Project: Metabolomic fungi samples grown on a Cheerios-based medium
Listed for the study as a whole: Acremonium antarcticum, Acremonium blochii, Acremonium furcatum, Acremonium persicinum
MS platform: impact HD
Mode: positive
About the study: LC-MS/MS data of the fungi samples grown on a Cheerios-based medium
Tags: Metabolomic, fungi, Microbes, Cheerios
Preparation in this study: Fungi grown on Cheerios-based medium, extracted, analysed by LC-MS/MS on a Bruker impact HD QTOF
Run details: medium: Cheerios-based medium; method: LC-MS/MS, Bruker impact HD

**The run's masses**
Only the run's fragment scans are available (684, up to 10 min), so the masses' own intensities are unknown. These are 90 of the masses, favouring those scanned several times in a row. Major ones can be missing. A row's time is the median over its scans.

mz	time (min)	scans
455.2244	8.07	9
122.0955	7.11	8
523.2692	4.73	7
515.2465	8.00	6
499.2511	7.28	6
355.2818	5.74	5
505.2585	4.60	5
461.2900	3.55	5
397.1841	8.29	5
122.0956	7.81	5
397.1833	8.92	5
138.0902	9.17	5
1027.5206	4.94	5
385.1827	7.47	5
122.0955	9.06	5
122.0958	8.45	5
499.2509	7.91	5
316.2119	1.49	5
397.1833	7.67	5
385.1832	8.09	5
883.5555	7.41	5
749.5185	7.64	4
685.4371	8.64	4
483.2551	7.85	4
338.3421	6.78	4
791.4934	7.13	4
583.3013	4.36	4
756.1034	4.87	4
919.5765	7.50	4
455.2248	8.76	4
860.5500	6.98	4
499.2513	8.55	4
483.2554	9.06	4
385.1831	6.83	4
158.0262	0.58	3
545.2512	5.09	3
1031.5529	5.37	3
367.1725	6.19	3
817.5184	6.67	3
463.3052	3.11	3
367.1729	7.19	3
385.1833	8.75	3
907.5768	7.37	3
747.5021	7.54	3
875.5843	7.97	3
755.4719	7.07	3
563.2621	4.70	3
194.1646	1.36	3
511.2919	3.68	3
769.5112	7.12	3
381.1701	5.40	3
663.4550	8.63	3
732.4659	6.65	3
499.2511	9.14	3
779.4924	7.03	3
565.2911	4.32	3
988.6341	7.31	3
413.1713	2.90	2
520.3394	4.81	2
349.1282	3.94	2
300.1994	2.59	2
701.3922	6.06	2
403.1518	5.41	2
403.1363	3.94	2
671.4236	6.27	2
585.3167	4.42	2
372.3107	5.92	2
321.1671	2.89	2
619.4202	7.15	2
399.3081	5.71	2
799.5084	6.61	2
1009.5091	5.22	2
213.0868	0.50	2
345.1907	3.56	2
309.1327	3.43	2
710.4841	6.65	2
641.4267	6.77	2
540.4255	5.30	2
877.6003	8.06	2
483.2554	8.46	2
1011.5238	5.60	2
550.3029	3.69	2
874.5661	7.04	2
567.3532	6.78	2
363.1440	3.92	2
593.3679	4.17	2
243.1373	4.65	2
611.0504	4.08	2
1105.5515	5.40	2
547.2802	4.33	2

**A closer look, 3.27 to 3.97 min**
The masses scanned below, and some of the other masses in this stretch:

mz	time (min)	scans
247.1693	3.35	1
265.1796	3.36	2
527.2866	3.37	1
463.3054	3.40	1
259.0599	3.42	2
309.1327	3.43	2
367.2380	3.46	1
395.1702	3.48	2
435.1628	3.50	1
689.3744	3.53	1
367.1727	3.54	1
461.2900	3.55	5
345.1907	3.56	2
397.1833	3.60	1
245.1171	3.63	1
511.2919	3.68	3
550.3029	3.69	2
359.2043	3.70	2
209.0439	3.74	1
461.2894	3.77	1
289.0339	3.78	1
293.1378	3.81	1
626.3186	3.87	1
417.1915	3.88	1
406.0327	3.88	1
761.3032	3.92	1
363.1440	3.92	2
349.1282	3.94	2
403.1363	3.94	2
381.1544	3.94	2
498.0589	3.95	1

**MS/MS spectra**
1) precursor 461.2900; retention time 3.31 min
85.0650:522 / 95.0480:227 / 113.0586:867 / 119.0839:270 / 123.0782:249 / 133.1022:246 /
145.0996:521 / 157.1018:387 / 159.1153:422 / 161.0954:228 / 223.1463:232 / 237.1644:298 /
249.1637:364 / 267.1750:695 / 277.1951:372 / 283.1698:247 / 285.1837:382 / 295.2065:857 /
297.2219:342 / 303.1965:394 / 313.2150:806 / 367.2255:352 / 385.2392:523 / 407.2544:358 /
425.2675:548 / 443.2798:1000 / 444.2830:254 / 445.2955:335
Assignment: Best ion formula, uncertain: C27H41O6+. A better scan would help confirm this.

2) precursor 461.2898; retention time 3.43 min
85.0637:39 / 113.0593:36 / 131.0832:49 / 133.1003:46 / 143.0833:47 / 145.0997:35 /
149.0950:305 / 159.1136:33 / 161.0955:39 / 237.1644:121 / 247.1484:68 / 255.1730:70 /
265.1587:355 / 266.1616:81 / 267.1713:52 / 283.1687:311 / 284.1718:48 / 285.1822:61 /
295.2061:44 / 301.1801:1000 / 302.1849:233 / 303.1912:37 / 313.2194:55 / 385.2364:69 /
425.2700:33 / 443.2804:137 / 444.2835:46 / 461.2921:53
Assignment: Best ion formula, uncertain: C27H41O6+. A better scan would help confirm this.

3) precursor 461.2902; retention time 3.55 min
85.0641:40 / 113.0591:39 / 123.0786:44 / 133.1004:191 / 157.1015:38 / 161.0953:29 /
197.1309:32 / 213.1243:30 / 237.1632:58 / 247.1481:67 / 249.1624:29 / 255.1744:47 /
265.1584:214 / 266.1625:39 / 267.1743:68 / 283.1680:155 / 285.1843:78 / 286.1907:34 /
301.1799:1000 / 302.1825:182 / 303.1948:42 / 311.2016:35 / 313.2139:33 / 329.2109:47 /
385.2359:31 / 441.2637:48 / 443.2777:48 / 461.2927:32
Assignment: The ion is C27H41O6+.

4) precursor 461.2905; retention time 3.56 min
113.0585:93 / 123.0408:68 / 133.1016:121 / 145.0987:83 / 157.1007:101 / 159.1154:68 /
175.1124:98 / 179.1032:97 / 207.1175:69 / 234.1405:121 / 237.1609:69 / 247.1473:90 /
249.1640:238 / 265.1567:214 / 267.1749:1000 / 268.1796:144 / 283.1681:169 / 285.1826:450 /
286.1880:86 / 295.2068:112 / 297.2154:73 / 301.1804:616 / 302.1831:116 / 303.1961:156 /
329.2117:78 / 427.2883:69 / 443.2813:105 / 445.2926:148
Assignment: Best ion formula, uncertain: C27H41O6+.

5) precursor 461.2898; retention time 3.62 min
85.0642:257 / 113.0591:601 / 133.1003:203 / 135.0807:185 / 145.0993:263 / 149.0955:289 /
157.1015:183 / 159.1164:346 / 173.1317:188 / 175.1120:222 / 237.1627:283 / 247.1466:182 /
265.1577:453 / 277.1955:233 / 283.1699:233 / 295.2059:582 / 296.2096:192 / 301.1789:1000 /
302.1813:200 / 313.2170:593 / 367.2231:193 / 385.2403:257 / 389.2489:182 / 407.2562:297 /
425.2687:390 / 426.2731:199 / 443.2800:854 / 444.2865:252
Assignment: Best ion formula, uncertain: C27H41O6+.

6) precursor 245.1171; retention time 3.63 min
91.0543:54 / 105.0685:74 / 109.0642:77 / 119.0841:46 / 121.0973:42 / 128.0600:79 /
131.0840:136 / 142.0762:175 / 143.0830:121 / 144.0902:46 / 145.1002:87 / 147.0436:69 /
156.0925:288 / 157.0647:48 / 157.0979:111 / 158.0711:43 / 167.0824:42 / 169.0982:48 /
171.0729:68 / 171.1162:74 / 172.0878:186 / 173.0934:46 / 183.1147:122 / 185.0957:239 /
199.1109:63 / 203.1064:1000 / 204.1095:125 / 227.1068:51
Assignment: Ion C15H17O3+, likely [M+H]+ of C15H16O3; structure open. Estimated probability 0.77.
Peaks:
- 91.0543: C7H7+
- 105.0685: C8H9+
- 109.0642: C7H9O+
- 119.0841: C9H11+
- 131.0840: C10H11+
- 142.0762: C11H10+•
- 145.1002: C11H13+
- 147.0436: C9H7O2+
- 156.0925: C12H12+•
- 157.0647: C11H9O+
- 171.1162: C13H15+
- 172.0878: C12H12O+•
- 185.0957: C13H13O+
- 199.1109: C14H15O+
- 203.1064: C13H15O2+

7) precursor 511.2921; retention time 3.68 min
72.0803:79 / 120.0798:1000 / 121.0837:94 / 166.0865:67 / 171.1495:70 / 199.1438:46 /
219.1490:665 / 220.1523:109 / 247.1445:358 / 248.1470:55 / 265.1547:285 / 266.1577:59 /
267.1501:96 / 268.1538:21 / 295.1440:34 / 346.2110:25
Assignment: Likely Bilaid A, CC(C)C(NC(=O)C(N)Cc1ccccc1)C(=O)NC(C(=O)NC(Cc1ccccc1)C(=O)O)C(C)C or a close isomer (C28H38N4O5, [M+H]+). Estimated probability 0.70.
Peaks:
- 72.0803: C4H10N+
- 120.0798: C8H10N+
- 199.1438: C10H19N2O2+
- 219.1490: C13H19N2O+

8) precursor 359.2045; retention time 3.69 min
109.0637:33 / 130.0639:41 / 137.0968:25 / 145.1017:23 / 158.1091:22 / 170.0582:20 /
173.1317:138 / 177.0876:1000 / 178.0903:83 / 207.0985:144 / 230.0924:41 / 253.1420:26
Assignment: Best ion formula, uncertain: C22H31O2S+. A better scan would help confirm this. Some main peaks are unassigned, so the spectrum may be mixed.

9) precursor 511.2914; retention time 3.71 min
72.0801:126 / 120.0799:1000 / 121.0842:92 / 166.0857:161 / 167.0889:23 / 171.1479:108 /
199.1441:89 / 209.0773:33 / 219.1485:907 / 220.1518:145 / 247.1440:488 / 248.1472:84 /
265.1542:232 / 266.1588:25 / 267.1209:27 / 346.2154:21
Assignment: Likely Bilaid A, CC(C)C(NC(=O)C(N)Cc1ccccc1)C(=O)NC(C(=O)NC(Cc1ccccc1)C(=O)O)C(C)C or a close isomer (C28H38N4O5, [M+H]+). Estimated probability 0.70.
Peaks:
- 72.0801: C4H10N+
- 120.0799: C8H10N+
- 166.0857: C9H12NO2+
- 171.1479: C9H19N2O+
- 199.1441: C10H19N2O2+
- 219.1485: C13H19N2O+
- 265.1542: C14H21N2O3+

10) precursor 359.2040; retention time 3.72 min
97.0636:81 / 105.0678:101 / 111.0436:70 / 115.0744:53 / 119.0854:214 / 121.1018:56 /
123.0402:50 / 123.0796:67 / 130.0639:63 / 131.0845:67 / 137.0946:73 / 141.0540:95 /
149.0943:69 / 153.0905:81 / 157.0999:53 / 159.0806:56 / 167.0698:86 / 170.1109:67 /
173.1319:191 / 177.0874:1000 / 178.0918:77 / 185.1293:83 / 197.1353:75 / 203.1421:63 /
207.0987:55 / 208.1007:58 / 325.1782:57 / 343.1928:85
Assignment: Best ion formula, uncertain: C22H31O2S+. A better scan would help confirm this. Some main peaks are unassigned, so the spectrum may be mixed.

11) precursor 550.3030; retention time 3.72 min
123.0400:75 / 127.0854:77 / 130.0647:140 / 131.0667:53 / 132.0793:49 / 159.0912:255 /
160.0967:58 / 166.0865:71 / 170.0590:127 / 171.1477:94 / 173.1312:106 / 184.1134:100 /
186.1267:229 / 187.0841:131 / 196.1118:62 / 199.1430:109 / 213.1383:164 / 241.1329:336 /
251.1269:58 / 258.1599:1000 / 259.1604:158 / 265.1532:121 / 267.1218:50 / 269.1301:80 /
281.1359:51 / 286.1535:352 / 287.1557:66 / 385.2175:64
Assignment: Tentatively Psegynamide A, CC(C)C(NC(=O)C(N)Cc1c[nH]c2ccccc12)C(=O)NC(C(=O)NC(Cc1ccccc1)C(=O)O)C(C)C or a related isomer (C30H39N5O5, [M+H]+). Estimated probability 0.52. Likely class: Polypeptides.
Peaks:
- 127.0854: C6H11N2O+
- 130.0647: C9H8N+
- 132.0793: C9H10N+
- 159.0912: C10H11N2+
- 170.0590: C11H8NO+
- 171.1477: C9H19N2O+
- 173.1312: C13H17+
- 186.1267: C13H16N+
- 187.0841: C9H9N5+•
- 196.1118: C14H14N+
- 199.1430: C10H19N2O2+
- 213.1383: C14H17N2+
- 241.1329: C15H17N2O+
- 251.1269: C14H19O4+
- 265.1532: C14H21N2O3+
- 286.1535: C16H20N3O2+

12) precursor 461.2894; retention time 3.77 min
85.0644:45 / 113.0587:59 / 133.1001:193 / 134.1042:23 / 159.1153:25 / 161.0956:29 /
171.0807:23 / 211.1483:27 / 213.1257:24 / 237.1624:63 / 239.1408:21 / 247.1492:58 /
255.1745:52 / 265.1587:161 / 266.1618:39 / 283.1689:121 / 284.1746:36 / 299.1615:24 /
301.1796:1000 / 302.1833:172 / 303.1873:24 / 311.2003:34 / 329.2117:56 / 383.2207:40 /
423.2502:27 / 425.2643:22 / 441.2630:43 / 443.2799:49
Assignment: The ion is C27H41O6+.

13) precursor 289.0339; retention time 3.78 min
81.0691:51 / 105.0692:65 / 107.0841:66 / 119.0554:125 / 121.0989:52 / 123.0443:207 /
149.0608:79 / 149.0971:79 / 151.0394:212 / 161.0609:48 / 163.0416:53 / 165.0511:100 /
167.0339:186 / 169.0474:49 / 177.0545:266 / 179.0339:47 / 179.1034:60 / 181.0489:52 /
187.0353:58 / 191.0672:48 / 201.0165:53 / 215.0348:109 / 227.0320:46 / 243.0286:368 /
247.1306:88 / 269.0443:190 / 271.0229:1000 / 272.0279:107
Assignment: Ion C14H9O7+, likely [M+H]+ of C14H8O7; structure open.

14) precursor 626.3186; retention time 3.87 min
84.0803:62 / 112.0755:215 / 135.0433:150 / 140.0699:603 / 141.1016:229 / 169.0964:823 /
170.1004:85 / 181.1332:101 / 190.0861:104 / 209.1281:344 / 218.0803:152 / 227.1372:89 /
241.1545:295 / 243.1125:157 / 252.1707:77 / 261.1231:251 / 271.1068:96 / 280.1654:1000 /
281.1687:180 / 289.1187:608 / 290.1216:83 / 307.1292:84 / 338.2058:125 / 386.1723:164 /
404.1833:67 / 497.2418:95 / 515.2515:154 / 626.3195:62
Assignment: Ion C32H44N5O8+, likely [M+H]+ of C32H43N5O8; structure open. Estimated probability 0.79. Likely class: Peptidomimetics.
Peaks:
- 84.0803: C5H10N+
- 112.0755: C6H10NO+
- 135.0433: C8H7O2+
- 140.0699: C7H10NO2+
- 141.1016: C7H13N2O+
- 169.0964: C8H13N2O2+
- 181.1332: C10H17N2O+
- 190.0861: C11H12NO2+
- 209.1281: C11H17N2O2+
- 218.0803: C12H12NO3+
- 227.1372: C11H19N2O3+
- 241.1545: C12H21N2O3+
- 243.1125: C14H15N2O2+
- 261.1231: C14H17N2O3+
- 271.1068: C15H15N2O3+
- 280.1654: C16H24O4+•
- 289.1187: C18H15N3O+•
- 338.2058: C17H28N3O4+
- 386.1723: C25H24NO3+
- 404.1833: C25H26NO4+
- 497.2418: C31H33N2O4+
- 515.2515: C31H35N2O5+
- 626.3195: precursor

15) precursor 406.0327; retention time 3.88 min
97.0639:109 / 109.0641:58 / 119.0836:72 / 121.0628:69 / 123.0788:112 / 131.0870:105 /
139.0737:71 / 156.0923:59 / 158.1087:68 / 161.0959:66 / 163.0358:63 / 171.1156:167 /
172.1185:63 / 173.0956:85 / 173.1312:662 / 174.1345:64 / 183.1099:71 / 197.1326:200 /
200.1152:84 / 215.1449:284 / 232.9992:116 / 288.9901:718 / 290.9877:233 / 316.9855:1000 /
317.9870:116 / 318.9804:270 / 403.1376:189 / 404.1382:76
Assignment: Fragments with one fitting formula: 173.1312 C13H17+, 171.1156 C13H15+, 109.0641 C7H9O+, 97.0639 C6H9O+.

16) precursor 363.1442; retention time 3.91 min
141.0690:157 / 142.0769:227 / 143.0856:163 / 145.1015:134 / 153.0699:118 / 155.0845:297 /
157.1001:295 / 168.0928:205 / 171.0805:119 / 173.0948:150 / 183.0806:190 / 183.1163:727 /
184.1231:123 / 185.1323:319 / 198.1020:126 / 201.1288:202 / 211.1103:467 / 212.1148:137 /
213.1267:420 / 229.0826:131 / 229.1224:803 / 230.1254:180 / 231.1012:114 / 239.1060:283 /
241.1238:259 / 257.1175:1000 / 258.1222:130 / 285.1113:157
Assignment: Ion C19H23O7+, likely [M+H]+ of C19H22O7; structure open. Estimated probability 0.70.
Peaks:
- 141.0690: C11H9+
- 142.0769: C11H10+•
- 143.0856: C11H11+
- 153.0699: C12H9+
- 155.0845: C12H11+
- 157.1001: C12H13+
- 168.0928: C13H12+•
- 171.0805: C12H11O+
- 173.0948: C12H13O+
- 183.1163: C14H15+
- 184.1231: C14H16+•
- 185.1323: C14H17+
- 198.1020: C14H14O+•
- 211.1103: C15H15O+
- 213.1267: C15H17O+
- 231.1012: C14H15O3+
- 239.1060: C16H15O2+
- 285.1113: C17H17O4+

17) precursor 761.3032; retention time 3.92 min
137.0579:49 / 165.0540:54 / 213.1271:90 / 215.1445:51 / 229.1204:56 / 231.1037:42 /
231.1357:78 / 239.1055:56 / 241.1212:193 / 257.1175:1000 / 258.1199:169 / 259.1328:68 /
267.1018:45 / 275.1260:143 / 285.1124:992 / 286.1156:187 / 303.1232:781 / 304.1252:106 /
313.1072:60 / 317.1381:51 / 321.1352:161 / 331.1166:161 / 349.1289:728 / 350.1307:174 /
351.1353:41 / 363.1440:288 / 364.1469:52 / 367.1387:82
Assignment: Best ion formula, uncertain: C38H49O16+.

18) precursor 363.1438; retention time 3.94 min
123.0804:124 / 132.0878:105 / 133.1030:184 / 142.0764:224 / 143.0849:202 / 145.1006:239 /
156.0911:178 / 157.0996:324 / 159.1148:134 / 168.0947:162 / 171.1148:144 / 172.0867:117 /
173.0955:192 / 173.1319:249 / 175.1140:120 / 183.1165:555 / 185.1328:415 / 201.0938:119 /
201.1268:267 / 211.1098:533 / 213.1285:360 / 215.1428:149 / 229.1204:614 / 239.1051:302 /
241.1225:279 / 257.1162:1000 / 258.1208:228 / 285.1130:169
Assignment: The ion is C19H23O7+. Estimated probability 1.00.
Peaks:
- 123.0804: C8H11O+
- 142.0764: C11H10+•
- 143.0849: C11H11+
- 145.1006: C11H13+
- 157.0996: C12H13+
- 172.0867: C12H12O+•
- 173.0955: C12H13O+
- 173.1319: C13H17+
- 183.1165: C14H15+
- 201.1268: C14H17O+
- 211.1098: C15H15O+
- 215.1428: C15H19O+
- 229.1204: C15H17O2+
- 239.1051: C16H15O2+
- 257.1162: C16H17O3+

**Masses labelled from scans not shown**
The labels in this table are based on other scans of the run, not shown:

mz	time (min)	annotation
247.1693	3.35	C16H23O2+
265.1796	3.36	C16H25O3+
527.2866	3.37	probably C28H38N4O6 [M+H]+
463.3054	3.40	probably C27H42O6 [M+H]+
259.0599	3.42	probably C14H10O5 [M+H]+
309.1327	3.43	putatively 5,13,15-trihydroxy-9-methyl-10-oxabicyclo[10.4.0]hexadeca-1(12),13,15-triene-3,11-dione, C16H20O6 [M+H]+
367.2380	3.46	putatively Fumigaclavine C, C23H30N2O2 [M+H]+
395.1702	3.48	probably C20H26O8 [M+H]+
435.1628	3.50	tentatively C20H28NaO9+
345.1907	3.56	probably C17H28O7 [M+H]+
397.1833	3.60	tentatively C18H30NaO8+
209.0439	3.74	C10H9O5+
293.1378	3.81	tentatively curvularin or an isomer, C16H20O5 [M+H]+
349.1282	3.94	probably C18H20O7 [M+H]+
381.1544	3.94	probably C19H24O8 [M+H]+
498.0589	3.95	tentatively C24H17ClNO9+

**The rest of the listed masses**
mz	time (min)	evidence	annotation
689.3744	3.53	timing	probably [2M+H]+ of the molecule that gives 345.1907 (C17H28O7)
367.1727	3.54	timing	probably [M+Na]+ of the molecule that gives 345.1907 (C17H28O7)
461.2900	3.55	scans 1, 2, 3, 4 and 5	tentatively C27H41O6+
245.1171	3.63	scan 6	probably C15H16O3 [M+H]+
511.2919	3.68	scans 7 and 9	likely Bilaid A or an isomer, C28H38N4O5 [M+H]+
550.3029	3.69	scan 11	tentatively Psegynamide A or an isomer, C30H39N5O5 [M+H]+
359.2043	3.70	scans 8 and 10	tentatively C22H31O2S+ (the spectrum may be mixed)
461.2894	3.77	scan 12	probably C27H41O6+
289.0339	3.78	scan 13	probably C14H8O7 [M+H]+
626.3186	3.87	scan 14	probably C32H43N5O8 [M+H]+
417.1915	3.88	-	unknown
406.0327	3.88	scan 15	unknown
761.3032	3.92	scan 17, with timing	probably [2M+H]+ of the molecule that gives 381.1544 (C19H24O8)
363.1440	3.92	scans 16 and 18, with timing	probably [M+H-H2O]+ of the molecule that gives 381.1544 (C19H24O8)
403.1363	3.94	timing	probably [M+Na]+ of the molecule that gives 381.1544 (C19H24O8)

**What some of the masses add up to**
- At 3.56 min, 3 masses probably come from one molecule, C17H28O7: 345.1907 [M+H]+, 367.1727 [M+Na]+ and 689.3744 [2M+H]+.
- At 3.94 min, 4 masses probably come from one molecule, C19H24O8: 381.1544 [M+H]+, 403.1363 [M+Na]+, 363.1440 [M+H-H2O]+ and 761.3032 [2M+H]+.